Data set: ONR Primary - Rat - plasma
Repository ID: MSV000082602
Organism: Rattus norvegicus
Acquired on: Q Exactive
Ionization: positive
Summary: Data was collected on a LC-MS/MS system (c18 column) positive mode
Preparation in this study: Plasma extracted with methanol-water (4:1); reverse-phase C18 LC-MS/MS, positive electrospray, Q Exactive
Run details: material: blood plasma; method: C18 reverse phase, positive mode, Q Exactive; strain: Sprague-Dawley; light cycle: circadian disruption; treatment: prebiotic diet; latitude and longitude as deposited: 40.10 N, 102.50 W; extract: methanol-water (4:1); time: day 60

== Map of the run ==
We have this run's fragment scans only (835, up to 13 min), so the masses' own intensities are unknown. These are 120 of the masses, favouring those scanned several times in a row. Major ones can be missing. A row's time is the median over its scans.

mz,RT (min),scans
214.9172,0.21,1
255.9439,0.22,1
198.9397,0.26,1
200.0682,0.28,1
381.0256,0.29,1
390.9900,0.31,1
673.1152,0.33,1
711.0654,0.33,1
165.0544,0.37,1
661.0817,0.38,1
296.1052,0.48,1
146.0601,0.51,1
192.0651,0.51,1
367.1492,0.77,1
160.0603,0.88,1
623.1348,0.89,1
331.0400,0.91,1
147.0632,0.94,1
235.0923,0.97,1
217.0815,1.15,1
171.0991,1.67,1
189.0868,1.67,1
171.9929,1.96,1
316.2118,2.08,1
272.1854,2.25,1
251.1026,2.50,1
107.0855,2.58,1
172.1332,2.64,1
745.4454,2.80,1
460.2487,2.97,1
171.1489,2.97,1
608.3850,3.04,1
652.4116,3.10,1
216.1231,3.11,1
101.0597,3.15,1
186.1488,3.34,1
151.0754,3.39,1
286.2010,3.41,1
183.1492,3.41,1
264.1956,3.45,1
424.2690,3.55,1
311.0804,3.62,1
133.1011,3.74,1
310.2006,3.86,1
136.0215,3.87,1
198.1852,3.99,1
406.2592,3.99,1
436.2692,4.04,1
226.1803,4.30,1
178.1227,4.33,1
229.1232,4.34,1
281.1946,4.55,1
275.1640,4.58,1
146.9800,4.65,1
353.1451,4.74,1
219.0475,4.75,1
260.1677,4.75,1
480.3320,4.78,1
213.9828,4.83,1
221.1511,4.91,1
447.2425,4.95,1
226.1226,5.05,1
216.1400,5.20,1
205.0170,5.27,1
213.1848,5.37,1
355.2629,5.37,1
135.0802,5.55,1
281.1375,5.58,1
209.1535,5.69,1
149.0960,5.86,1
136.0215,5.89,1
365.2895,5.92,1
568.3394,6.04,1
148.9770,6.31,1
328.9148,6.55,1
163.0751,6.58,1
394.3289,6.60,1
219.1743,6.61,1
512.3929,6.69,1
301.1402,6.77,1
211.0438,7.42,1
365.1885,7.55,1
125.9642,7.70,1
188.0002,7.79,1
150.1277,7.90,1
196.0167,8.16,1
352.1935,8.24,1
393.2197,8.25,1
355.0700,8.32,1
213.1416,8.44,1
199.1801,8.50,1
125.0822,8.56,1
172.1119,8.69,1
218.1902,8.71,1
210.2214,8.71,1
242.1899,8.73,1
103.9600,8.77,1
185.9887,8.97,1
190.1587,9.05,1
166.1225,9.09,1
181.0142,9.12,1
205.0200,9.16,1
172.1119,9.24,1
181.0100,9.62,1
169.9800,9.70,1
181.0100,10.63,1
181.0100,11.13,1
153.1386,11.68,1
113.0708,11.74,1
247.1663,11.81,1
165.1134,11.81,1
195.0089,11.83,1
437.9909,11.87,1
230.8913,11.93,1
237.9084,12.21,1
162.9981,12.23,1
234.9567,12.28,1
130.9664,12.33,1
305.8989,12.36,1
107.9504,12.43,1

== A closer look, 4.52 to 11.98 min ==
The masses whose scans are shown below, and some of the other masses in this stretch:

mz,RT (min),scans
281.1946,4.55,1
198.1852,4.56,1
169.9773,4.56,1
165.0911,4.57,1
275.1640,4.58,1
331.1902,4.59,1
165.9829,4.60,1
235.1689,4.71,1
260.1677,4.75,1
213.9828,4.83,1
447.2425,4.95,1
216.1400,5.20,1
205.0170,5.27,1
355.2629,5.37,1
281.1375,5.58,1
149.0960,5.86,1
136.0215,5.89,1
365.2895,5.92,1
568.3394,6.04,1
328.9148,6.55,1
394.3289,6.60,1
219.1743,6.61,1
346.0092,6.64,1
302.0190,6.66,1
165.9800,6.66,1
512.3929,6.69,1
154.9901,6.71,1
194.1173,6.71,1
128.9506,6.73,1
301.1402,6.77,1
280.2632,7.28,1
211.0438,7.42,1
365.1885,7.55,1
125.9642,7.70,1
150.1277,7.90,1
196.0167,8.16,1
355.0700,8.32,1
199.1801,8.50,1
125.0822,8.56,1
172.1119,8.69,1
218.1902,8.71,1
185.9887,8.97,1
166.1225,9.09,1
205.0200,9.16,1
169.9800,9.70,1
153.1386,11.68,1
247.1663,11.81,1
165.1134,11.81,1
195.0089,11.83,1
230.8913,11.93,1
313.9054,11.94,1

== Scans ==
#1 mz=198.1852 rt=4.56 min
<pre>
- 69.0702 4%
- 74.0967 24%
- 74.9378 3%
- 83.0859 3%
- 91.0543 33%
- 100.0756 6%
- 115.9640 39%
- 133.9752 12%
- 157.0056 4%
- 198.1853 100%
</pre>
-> Ion formula probably C12H24NO+. Confidence 0.90.
Peaks: 69.0702 = C5H9+ | 74.0967 = C4H12N+ | 83.0859 = C6H11+ | 91.0543 = C7H7+ | 100.0756 = C5H10NO+ (loss of C7H14) | 198.1853 = precursor

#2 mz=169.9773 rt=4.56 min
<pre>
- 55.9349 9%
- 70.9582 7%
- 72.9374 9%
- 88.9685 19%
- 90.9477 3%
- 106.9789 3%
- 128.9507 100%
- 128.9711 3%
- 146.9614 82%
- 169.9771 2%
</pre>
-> Likely inorganic or metal-containing ion. Confidence 0.80.

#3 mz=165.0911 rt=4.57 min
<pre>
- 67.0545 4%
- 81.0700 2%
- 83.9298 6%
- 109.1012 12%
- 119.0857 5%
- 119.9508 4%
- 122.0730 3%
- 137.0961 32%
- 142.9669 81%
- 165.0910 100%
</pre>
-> C10H13O2+; most likely C10H12O2 as [M+H]+. No structure assigned.

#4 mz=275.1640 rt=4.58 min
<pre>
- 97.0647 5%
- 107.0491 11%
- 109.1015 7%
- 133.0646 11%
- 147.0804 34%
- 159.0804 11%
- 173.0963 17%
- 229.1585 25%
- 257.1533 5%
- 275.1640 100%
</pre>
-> [M+H]+ of C17H22O3; best candidate, uncertain: Podocarpic acid, CC1(C(=O)O)CCCC2(C)c3cc(O)ccc3CCC12. Confidence 0.64. Likely class: Prenol lipids.
Chance of each structure for C17H22O3 [M+H]+: Podocarpic acid, CC1(C(=O)O)CCCC2(C)c3cc(O)ccc3CCC12 0.64 | 13-Hydroxy-8,11,13-podocarpatrien-18-oic acid, CC1(C(=O)O)CCCC2(C)c3ccc(O)cc3CCC12 0.09 | CC12CCC(=O)C=C1CCC1C2=CCCC1(C)C(=O)O 0.07 | other 0.20
Peaks: 97.0647 = C6H9O+ | 107.0491 = C7H7O+ | 109.1015 = C8H13+ | 133.0646 = C9H9O+ | 147.0804 = C10H11O+ | 159.0804 = C11H11O+ | 173.0963 = C12H13O+ | 229.1585 = C16H21O+ (loss of CH2O2) | 257.1533 = C17H21O2+ (loss of H2O) | 275.1640 = precursor

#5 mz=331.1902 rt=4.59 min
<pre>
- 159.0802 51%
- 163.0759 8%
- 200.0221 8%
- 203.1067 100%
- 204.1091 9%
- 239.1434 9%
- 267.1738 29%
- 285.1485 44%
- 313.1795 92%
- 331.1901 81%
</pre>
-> [M+H]+ of C20H26O4; probably 15-Hydroxy-7-oxodehydroabietic acid, CC(C)(O)c1ccc2c(c1)C(=O)CC1C(C)(C(=O)O)CCCC21C or a near isomer. Confidence 0.73.
Chance of each structure for C20H26O4 [M+H]+: 15-Hydroxy-7-oxodehydroabietic acid, CC(C)(O)c1ccc2c(c1)C(=O)CC1C(C)(C(=O)O)CCCC21C 0.45 | CC(CO)c1ccc2c(c1)C(=O)CC1C(C)(C(=O)O)CCCC21C (in silico) 0.03 | other 0.52
Peaks: 159.0802 = C11H11O+ | 163.0759 = C10H11O2+ | 203.1067 = C13H15O2+ | 239.1434 = C17H19O+ (loss of C3H8O3) | 267.1738 = C19H23O+ (loss of CH2O2 + H2O) | 285.1485 = C18H21O3+ (loss of C2H6O) | 313.1795 = C20H25O3+ (loss of H2O) | 331.1901 = precursor

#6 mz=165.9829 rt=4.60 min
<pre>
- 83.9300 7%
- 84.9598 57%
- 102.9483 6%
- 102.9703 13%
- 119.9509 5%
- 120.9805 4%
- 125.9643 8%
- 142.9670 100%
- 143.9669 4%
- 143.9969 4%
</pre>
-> Likely inorganic or metal-containing ion. Confidence 0.80.

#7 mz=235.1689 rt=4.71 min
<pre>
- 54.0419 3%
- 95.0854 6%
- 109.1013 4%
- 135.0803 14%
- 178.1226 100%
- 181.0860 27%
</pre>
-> Ion formula probably C15H23O2+. Another ion of the same compound would help confirm this. Some main peaks are unassigned, so the spectrum may be mixed.

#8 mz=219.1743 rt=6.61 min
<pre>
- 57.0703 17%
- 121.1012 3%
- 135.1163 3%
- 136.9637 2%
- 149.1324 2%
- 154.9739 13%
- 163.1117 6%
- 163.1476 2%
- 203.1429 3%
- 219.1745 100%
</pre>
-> The ion is C15H23O+. A better scan would help confirm this. Confidence 0.97.
Chance of each structure for C15H22O [M+H]+: 3,5-Di-tert-butylbenzaldehyde, CC(C)(C)c1cc(C=O)cc(C(C)(C)C)c1 0.13 | beta-Sinensal, C=CC(=C)CCC=C(C)CCC=C(C)C=O 0.03 | 2-tert-butyl-4-methyl-6-(1-methylcyclopropyl)phenol, Cc1cc(C(C)(C)C)c(O)c(C2(C)CC2)c1 0.03 | other 0.81
Peaks: 57.0703 = C4H9+ | 121.1012 = C9H13+ (loss of C6H10O) | 135.1163 = C10H15+ (loss of C5H8O) | 149.1324 = C11H17+ (loss of C4H6O) | 163.1117 = C11H15O+ (loss of C4H8) | 163.1476 = C12H19+ (loss of C3H4O) | 203.1429 = C14H19O+ (loss of CH4) | 219.1745 = precursor

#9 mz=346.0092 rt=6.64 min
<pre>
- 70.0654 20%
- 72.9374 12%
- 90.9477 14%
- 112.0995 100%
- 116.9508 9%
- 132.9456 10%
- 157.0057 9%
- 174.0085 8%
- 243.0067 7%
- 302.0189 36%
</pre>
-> Likely iron adduct ion: FeC10H14N2O8+. Confidence 0.67.

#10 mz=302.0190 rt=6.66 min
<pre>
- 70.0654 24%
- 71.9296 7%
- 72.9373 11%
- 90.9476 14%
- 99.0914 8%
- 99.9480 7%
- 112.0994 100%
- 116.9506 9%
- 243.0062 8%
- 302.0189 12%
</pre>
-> Small ions: 99.0914 C5H11N2+, 70.0654 C4H8N+. No confident formula. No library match.

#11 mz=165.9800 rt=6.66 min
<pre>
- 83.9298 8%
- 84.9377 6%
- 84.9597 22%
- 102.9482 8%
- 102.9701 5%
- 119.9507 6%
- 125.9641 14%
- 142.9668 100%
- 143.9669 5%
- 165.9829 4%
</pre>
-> Likely inorganic or metal-containing ion. Confidence 0.80.

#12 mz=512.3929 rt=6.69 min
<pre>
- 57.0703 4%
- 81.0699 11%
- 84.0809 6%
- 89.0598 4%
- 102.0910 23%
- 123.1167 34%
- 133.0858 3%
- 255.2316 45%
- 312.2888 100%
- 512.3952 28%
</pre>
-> C29H54NO6+; most likely C29H53NO6 as [M+H]+. No structure assigned. Confidence 0.76.
Chance of each structure for C29H53NO6 [M+H]+: CCCCCCCCCCCCCC(=O)OCCN1C(C)(C)CC(OC(=O)CCC(=O)O)CC1(C)C (in silico) 0.17 | other 0.83
Peaks: 57.0703 = C4H9+ | 81.0699 = C6H9+ | 84.0809 = C5H10N+ | 102.0910 = C5H12NO+ | 123.1167 = C9H15+ | 255.2316 = C16H31O2+ | 312.2888 = C19H38NO2+ | 512.3952 = precursor

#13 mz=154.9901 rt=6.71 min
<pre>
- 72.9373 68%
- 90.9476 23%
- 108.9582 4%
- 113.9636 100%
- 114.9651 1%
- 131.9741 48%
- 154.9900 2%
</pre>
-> Likely inorganic or metal-containing ion. Confidence 0.80.

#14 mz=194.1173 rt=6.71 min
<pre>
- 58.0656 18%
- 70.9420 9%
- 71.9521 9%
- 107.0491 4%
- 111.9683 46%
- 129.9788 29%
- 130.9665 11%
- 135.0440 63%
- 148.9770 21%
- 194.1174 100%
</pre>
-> [M]+ of C11H16NO2; best candidate, uncertain: (4-carboxyphenyl)methyl-trimethylazanium, C[N+](C)(C)Cc1ccc(C(=O)O)cc1.

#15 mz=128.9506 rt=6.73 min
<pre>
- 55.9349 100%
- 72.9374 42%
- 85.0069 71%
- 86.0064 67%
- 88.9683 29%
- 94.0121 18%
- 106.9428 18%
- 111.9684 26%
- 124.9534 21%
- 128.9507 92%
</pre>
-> Likely inorganic or metal-containing ion. Confidence 0.80.

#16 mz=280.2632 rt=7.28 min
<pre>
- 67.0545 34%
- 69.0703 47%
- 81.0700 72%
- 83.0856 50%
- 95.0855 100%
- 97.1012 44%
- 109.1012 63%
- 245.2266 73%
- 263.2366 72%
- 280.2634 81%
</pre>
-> The ion is C18H34NO+. Confidence 1.00.
Peaks: 67.0545 = C5H7+ | 69.0703 = C5H9+ | 81.0700 = C6H9+ | 83.0856 = C6H11+ | 95.0855 = C7H11+ | 97.1012 = C7H13+ | 109.1012 = C8H13+ | 245.2266 = C18H29+ (loss of H2O + NH3) | 263.2366 = C18H31O+ (loss of NH3) | 280.2634 = precursor

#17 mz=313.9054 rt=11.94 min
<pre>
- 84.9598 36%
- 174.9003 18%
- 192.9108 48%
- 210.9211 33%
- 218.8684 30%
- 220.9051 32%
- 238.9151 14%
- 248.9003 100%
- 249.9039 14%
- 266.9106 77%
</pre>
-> Likely inorganic or metal-containing ion. Confidence 0.80.

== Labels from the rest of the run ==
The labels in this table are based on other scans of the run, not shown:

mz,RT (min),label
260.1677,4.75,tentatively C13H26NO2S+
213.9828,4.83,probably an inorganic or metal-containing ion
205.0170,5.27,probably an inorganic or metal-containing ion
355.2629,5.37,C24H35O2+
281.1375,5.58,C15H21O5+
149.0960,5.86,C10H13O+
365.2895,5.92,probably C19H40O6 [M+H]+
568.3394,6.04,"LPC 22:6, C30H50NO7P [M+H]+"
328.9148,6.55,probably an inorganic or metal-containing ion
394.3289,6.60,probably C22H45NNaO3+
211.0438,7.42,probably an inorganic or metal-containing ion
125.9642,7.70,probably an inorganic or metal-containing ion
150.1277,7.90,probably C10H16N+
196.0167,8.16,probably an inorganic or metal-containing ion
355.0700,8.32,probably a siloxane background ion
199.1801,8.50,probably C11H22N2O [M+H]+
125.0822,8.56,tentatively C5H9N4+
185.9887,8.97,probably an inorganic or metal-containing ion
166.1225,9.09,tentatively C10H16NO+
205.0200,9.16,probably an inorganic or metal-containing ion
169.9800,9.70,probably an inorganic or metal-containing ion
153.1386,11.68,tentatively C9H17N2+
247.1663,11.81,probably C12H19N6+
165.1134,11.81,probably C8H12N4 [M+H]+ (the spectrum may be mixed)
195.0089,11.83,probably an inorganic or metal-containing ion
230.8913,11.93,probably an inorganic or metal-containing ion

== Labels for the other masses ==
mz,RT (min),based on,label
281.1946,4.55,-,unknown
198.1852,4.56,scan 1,tentatively C12H24NO+
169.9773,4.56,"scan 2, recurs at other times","probably an inorganic or metal-containing ion (perhaps background, or a peak's tail)"
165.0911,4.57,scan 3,probably C10H12O2 [M+H]+
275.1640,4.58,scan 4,"tentatively Podocarpic acid, C17H22O3 [M+H]+"
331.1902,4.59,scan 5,"likely 15-Hydroxy-7-oxodehydroabietic acid or an isomer, C20H26O4 [M+H]+"
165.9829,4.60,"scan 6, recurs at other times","probably an inorganic or metal-containing ion (perhaps background, or a peak's tail)"
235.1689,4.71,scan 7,tentatively C15H23O2+ (the spectrum may be mixed)
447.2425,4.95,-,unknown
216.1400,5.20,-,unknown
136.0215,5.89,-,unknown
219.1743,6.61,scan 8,probably C15H23O+
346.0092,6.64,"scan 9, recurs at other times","probably an iron adduct ion (perhaps background, or a peak's tail)"
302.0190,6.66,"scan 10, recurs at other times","unknown (perhaps background, or a peak's tail)"
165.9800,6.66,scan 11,probably an inorganic or metal-containing ion
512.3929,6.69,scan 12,probably C29H53NO6 [M+H]+
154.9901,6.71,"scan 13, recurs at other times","probably an inorganic or metal-containing ion (perhaps background, or a peak's tail)"
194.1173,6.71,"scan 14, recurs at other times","tentatively (4-carboxyphenyl)methyl-trimethylazanium, C11H16NO2 [M]+, usually a lab contaminant (perhaps background, or a peak's tail)"
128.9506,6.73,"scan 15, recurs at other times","probably an inorganic or metal-containing ion (perhaps background, or a peak's tail)"
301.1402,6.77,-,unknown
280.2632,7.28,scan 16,C18H34NO+
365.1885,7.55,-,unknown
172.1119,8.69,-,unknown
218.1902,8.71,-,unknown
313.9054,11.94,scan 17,probably an inorganic or metal-containing ion